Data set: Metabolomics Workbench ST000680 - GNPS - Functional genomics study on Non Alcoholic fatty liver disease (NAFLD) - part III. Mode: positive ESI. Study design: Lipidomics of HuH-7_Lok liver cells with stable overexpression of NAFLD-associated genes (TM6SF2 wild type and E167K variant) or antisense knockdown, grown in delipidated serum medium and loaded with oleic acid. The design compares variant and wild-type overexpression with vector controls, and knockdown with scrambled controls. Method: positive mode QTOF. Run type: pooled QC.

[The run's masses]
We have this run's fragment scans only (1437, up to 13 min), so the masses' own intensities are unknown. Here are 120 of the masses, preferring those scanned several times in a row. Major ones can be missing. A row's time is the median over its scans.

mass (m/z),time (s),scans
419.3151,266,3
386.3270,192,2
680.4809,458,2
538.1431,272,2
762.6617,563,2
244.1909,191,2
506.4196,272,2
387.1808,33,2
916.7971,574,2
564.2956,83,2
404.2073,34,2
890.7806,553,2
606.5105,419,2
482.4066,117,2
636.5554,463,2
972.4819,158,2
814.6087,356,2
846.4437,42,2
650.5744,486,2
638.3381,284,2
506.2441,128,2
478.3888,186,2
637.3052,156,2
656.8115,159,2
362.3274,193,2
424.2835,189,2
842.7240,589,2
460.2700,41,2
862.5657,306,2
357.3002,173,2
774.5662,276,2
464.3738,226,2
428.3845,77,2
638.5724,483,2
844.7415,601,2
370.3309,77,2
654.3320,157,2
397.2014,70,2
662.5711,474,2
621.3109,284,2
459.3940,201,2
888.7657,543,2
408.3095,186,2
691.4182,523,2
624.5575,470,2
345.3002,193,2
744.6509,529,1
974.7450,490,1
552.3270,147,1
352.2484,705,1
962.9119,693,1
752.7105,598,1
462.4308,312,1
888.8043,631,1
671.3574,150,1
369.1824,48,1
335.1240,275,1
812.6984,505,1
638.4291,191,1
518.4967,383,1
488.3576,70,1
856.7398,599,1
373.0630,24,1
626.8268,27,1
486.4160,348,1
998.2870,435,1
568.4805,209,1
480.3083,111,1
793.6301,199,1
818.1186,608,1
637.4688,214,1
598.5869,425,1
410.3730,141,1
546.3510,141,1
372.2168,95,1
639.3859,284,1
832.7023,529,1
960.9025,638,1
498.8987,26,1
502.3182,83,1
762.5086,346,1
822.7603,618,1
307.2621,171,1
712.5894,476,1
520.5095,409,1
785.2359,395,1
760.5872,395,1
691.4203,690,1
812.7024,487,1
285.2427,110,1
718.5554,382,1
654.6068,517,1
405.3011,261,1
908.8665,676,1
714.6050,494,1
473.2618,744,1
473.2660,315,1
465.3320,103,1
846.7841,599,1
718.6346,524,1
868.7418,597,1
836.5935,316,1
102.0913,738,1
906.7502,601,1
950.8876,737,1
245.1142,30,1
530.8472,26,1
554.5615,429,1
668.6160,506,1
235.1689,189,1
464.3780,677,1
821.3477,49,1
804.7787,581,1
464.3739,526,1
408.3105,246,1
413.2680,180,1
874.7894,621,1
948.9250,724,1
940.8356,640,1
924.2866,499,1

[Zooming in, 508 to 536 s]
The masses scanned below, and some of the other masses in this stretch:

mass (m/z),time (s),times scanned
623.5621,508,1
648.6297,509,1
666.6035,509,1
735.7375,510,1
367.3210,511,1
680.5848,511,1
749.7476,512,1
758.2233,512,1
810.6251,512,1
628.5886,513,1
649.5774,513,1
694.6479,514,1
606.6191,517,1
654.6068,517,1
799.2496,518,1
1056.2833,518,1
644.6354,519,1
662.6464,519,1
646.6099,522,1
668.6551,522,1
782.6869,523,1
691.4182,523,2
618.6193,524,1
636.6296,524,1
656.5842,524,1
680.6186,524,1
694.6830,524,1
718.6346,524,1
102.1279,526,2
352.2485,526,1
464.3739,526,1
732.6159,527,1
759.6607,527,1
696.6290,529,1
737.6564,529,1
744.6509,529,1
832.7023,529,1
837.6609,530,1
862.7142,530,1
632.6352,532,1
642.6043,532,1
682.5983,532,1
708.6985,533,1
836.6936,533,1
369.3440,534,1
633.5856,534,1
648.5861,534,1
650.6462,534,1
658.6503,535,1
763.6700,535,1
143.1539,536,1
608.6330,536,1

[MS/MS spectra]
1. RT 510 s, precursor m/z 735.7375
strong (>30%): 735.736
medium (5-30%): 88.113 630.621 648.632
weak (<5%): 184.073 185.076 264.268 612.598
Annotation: Fragments with one fitting formula: 88.113 C5H14N+. Tentative formulas, best first: C47H95N2O3+ 0.17.

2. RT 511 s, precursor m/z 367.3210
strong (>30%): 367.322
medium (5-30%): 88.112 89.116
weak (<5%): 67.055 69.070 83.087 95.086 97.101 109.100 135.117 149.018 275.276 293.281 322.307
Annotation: Fragments with one fitting formula: 97.101 C7H13+, 88.112 C5H14N+.

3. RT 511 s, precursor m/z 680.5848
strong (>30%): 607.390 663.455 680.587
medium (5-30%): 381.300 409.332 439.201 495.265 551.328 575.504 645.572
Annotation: The ion is C41H78NO6+. Some main peaks are unassigned, so the spectrum may be mixed.

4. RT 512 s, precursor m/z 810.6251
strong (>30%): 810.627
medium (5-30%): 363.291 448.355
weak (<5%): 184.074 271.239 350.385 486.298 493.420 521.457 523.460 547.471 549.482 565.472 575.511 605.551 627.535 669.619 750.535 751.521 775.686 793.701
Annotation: Best ion formula, uncertain: C48H85NNaO7+. Another ion of the same compound would help confirm this. (p = 0.72).
Peak formulas, by exact mass: 363.291 C23H39O3+; 448.355 C29H47NNaO+; 493.420 C29H58NaO4+; 549.482 C33H66NaO4+; 810.627 precursor

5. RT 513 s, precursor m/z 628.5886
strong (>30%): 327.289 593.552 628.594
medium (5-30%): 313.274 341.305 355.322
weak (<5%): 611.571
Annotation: Fragments are those of a diacylglycerol. Mass fits DG 35:0, C38H74O5, as [M+NH4]+.
Peak formulas, by exact mass: 313.274 C19H37O3+; 327.289 C20H39O3+; 341.305 C21H41O3+; 355.322 C22H43O3+; 593.552 C38H73O4+ (loss of H2O + NH3); 628.594 precursor

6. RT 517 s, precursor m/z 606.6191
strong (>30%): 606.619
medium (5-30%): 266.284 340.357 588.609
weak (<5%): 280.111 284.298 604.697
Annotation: The ion is C40H80NO2+. (p = 1.00).
Peak formulas, by exact mass: 266.284 C18H36N+; 340.357 C22H46NO+; 588.609 C40H78NO+ (loss of H2O); 606.619 precursor

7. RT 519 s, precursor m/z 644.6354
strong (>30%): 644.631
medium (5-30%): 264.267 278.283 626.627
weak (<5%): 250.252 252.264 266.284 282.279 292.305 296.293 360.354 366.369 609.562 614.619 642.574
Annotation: The ion is C43H82NO2+. (p = 1.00). Likely class: Sphingolipids.
Peak formulas, by exact mass: 250.252 C17H32N+; 264.267 C18H34N+; 266.284 C18H36N+; 278.283 C19H36N+; 282.279 C18H36NO+; 296.293 C19H38NO+; 614.619 C42H80NO+ (loss of CH2O); 626.627 C43H80NO+ (loss of H2O); 644.631 precursor

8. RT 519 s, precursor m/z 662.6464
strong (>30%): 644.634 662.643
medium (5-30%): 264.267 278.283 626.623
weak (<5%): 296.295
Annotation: A weak lead: Cer 43:2;O2, C43H83NO3, [M+H]+. (p = 0.59).
Peak formulas, by exact mass: 264.267 C18H34N+; 278.283 C19H36N+; 626.623 C43H80NO+ (loss of 2 H2O); 644.634 C43H82NO2+ (loss of H2O); 662.643 precursor

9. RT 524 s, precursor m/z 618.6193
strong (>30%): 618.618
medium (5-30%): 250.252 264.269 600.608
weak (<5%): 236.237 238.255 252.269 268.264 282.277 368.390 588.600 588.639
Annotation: The ion is C41H80NO2+. (p = 0.99). Likely class: Sphingolipids.
Peak formulas, by exact mass: 236.237 C16H30N+; 250.252 C17H32N+; 252.269 C17H34N+; 264.269 C18H34N+; 268.264 C17H34NO+; 368.390 C24H50NO+; 600.608 C41H78NO+ (loss of H2O); 618.618 precursor

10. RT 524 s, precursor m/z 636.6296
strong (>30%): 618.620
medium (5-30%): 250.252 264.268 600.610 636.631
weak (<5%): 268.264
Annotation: A weak lead: Cer 41:1;O2, C41H81NO3, [M+H]+. (p = 0.54).
Peak formulas, by exact mass: 250.252 C17H32N+; 264.268 C18H34N+; 600.610 C41H78NO+ (loss of 2 H2O); 618.620 C41H80NO2+ (loss of H2O); 636.631 precursor

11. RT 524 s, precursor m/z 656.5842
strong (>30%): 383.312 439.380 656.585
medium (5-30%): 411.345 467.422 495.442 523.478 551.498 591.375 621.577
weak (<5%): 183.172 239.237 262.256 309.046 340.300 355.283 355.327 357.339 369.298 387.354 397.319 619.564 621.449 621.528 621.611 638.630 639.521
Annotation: Best ion formula, uncertain: C39H78NO6+. This scan alone may not settle the call.

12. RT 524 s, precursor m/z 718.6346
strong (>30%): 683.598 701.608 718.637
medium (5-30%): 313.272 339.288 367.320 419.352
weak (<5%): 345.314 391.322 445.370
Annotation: Best ion formula, uncertain: C45H84NO5+.
Peak formulas, by exact mass: 313.272 C19H37O3+; 339.288 C21H39O3+; 345.314 C24H41O+; 367.320 C23H43O3+; 419.352 C27H47O3+; 445.370 C29H49O3+; 683.598 C45H79O4+ (loss of H2O + NH3); 701.608 C45H81O5+ (loss of NH3); 718.637 precursor

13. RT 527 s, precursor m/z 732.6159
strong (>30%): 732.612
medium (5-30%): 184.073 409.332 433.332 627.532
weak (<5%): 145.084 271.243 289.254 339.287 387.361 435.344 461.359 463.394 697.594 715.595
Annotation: Ion C45H82NO6+, likely [M+NH4]+ of C45H78O6; structure open. (p = 0.91). Likely class: Glycerolipids.
Peak formulas, by exact mass: 271.243 C20H31+; 289.254 C20H33O+; 339.287 C21H39O3+; 387.361 C27H47O+; 409.332 C25H45O4+; 433.332 C27H45O4+; 627.532 C41H71O4+; 732.612 precursor

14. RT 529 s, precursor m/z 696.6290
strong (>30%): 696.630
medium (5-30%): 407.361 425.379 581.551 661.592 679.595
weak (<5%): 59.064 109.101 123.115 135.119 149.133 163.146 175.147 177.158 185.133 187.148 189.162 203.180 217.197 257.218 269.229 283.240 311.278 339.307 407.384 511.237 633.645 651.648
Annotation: The ion is C46H82NO3+. This scan alone may not settle the call.

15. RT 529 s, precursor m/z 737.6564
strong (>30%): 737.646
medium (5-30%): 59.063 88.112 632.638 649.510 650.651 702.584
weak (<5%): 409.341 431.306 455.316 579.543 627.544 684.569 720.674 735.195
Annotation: Best ion formula, uncertain: C48H85N2O3+. Another ion of the same compound would help confirm this.

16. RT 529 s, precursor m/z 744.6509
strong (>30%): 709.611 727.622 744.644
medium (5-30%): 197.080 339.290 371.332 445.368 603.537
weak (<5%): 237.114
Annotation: The fragments point to diacylglycerol: DG 18:1_26:4, C47H82O5, [M+NH4]+. Double-bond positions are not determined.
Peak formulas, by exact mass: 197.080 C10H13O4+; 339.290 C21H39O3+; 371.332 C26H43O+; 445.368 C29H49O3+; 603.537 C39H71O4+; 709.611 C47H81O4+ (loss of H2O + NH3); 727.622 C47H83O5+ (loss of NH3); 744.644 precursor

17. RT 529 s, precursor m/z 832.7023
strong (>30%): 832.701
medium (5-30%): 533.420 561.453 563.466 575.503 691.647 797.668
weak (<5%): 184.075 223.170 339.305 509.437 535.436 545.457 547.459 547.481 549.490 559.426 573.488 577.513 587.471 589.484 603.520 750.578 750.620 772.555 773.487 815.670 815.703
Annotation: Best ion formula, uncertain: C51H94NO7+. (p = 0.59).
Peak formulas, by exact mass: 184.075 C12H10NO+; 223.170 C14H23O2+; 339.305 C25H39+; 533.420 C33H57O5+; 535.436 C33H59O5+; 545.457 C35H61O4+; 547.459 C31H63O7+; 549.490 C35H65O4+; 559.426 C34H57NO5+•; 561.453 C35H61O5+; 563.466 C35H63O5+; 573.488 C37H65O4+; 575.503 C37H67O4+; 587.471 C37H63O5+; 589.484 C37H65O5+; 603.520 C35H71O7+; 750.620 C45H84NO7+ (loss of C6H10); 797.668 C51H89O6+ (loss of H2O + NH3); 815.703 C51H93NO6+•; 832.701 precursor

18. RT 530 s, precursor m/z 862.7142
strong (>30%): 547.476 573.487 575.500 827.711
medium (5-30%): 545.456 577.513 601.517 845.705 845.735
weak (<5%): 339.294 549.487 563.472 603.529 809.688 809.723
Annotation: The ion is C50H97NNaO8+. (p = 0.95). Likely class: Sphingolipids. Another ion of the same compound would help confirm this.
Peak formulas, by exact mass: 545.456 C33H62NaO4+; 547.476 C35H63O4+; 573.487 C35H66NaO4+; 601.517 C37H70NaO4+

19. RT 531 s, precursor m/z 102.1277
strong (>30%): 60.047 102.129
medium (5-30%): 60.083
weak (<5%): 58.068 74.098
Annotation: Best ion formula, uncertain: C6H16N+.

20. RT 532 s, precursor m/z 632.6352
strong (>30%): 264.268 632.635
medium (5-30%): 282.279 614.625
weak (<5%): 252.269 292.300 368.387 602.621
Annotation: The ion is C42H82NO2+. (p = 1.00). Likely class: Sphingolipids.
Peak formulas, by exact mass: 252.269 C17H34N+; 264.268 C18H34N+; 282.279 C18H36NO+; 368.387 C24H50NO+; 602.621 C41H80NO+ (loss of CH2O); 614.625 C42H80NO+ (loss of H2O); 632.635 precursor

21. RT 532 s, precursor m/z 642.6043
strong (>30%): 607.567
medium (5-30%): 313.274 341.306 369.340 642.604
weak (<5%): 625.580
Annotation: Best ion formula, uncertain: C39H80NO5+.
Peak formulas, by exact mass: 313.274 C19H37O3+; 341.306 C21H41O3+; 607.567 C39H75O4+ (loss of H2O + NH3); 642.604 precursor

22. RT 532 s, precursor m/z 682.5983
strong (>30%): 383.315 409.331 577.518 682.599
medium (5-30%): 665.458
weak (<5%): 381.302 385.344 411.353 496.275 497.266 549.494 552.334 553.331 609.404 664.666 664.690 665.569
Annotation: Ion C41H80NO6+, likely [M+NH4]+ of C41H76O6; structure open. (p = 0.98).
Peak formulas, by exact mass: 381.302 C23H41O4+; 383.315 C23H43O4+; 409.331 C25H45O4+; 577.518 C37H69O4+; 682.599 precursor

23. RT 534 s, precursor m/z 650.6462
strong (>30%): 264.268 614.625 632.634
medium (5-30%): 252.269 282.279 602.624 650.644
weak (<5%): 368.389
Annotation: The fragments point to ceramide: Cer 18:1;O2/24:0, C42H83NO3, [M+H]+. Double-bond positions are not determined.
Peak formulas, by exact mass: 252.269 C17H34N+; 264.268 C18H34N+; 282.279 C18H36NO+; 368.389 C24H50NO+; 602.624 C41H80NO+ (loss of CH4O2); 614.625 C42H80NO+ (loss of 2 H2O); 632.634 C42H82NO2+ (loss of H2O); 650.644 precursor

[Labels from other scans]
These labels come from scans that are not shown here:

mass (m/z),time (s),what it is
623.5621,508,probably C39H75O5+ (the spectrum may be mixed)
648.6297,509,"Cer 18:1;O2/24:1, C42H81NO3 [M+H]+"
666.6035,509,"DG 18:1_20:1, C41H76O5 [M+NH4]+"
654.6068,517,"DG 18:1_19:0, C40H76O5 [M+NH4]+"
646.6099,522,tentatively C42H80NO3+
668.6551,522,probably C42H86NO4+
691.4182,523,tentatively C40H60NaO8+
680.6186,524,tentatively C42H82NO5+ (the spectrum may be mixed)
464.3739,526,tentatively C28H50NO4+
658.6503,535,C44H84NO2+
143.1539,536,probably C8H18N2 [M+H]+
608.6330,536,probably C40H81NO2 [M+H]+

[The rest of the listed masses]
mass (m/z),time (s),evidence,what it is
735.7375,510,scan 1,no label
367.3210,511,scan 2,no label
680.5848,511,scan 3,probably C41H78NO6+ (the spectrum may be mixed)
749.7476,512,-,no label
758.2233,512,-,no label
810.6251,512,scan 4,tentatively C48H85NNaO7+
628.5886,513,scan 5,"DG 35:0, C38H74O5 [M+NH4]+"
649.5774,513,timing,probably [M+H]+ of the molecule that gives 666.6035 (DG 18:1_20:1)
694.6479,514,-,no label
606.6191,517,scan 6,C40H80NO2+
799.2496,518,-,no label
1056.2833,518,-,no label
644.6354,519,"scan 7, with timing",probably [M+H-H2O]+ of the molecule that gives 662.6464 (tentatively Cer 43:2;O2)
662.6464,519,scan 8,"tentatively Cer 43:2;O2, C43H83NO3 [M+H]+"
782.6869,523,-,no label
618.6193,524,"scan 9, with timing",probably [M+H-H2O]+ of the molecule that gives 636.6296 (tentatively Cer 41:1;O2)
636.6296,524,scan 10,"tentatively Cer 41:1;O2, C41H81NO3 [M+H]+"
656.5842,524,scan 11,tentatively C39H78NO6+
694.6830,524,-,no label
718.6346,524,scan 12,tentatively C45H84NO5+
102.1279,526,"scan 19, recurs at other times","tentatively C6H16N+ (perhaps background, or a peak's tail)"
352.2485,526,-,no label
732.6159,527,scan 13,probably C45H78O6 [M+NH4]+
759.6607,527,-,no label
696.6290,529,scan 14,probably C46H82NO3+
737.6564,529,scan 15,tentatively C48H85N2O3+
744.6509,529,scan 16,"DG 18:1_26:4, C47H82O5 [M+NH4]+"
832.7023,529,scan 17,tentatively C51H94NO7+
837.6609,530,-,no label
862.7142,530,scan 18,probably C50H97NNaO8+
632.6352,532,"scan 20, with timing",probably [M+H-H2O]+ of the molecule that gives 650.6462 (Cer 18:1;O2/24:0)
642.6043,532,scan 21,tentatively C39H80NO5+
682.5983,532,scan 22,probably C41H76O6 [M+NH4]+
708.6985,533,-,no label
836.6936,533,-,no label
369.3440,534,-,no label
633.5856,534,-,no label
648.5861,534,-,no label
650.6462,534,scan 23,"Cer 18:1;O2/24:0, C42H83NO3 [M+H]+"
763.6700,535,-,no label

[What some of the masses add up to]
- At 509 s, 2 masses probably come from one molecule, DG 18:1_20:1 (C41H76O5): 666.6035 [M+NH4]+ and 649.5774 [M+H]+.
- At 519 s, 2 masses probably come from one molecule, tentatively Cer 43:2;O2 (C43H83NO3): 662.6464 [M+H]+ and 644.6354 [M+H-H2O]+.
- At 524 s, 2 masses probably come from one molecule, tentatively Cer 41:1;O2 (C41H81NO3): 636.6296 [M+H]+ and 618.6193 [M+H-H2O]+.
- At 534 s, 2 masses probably come from one molecule, Cer 18:1;O2/24:0 (C42H83NO3): 650.6462 [M+H]+ and 632.6352 [M+H-H2O]+.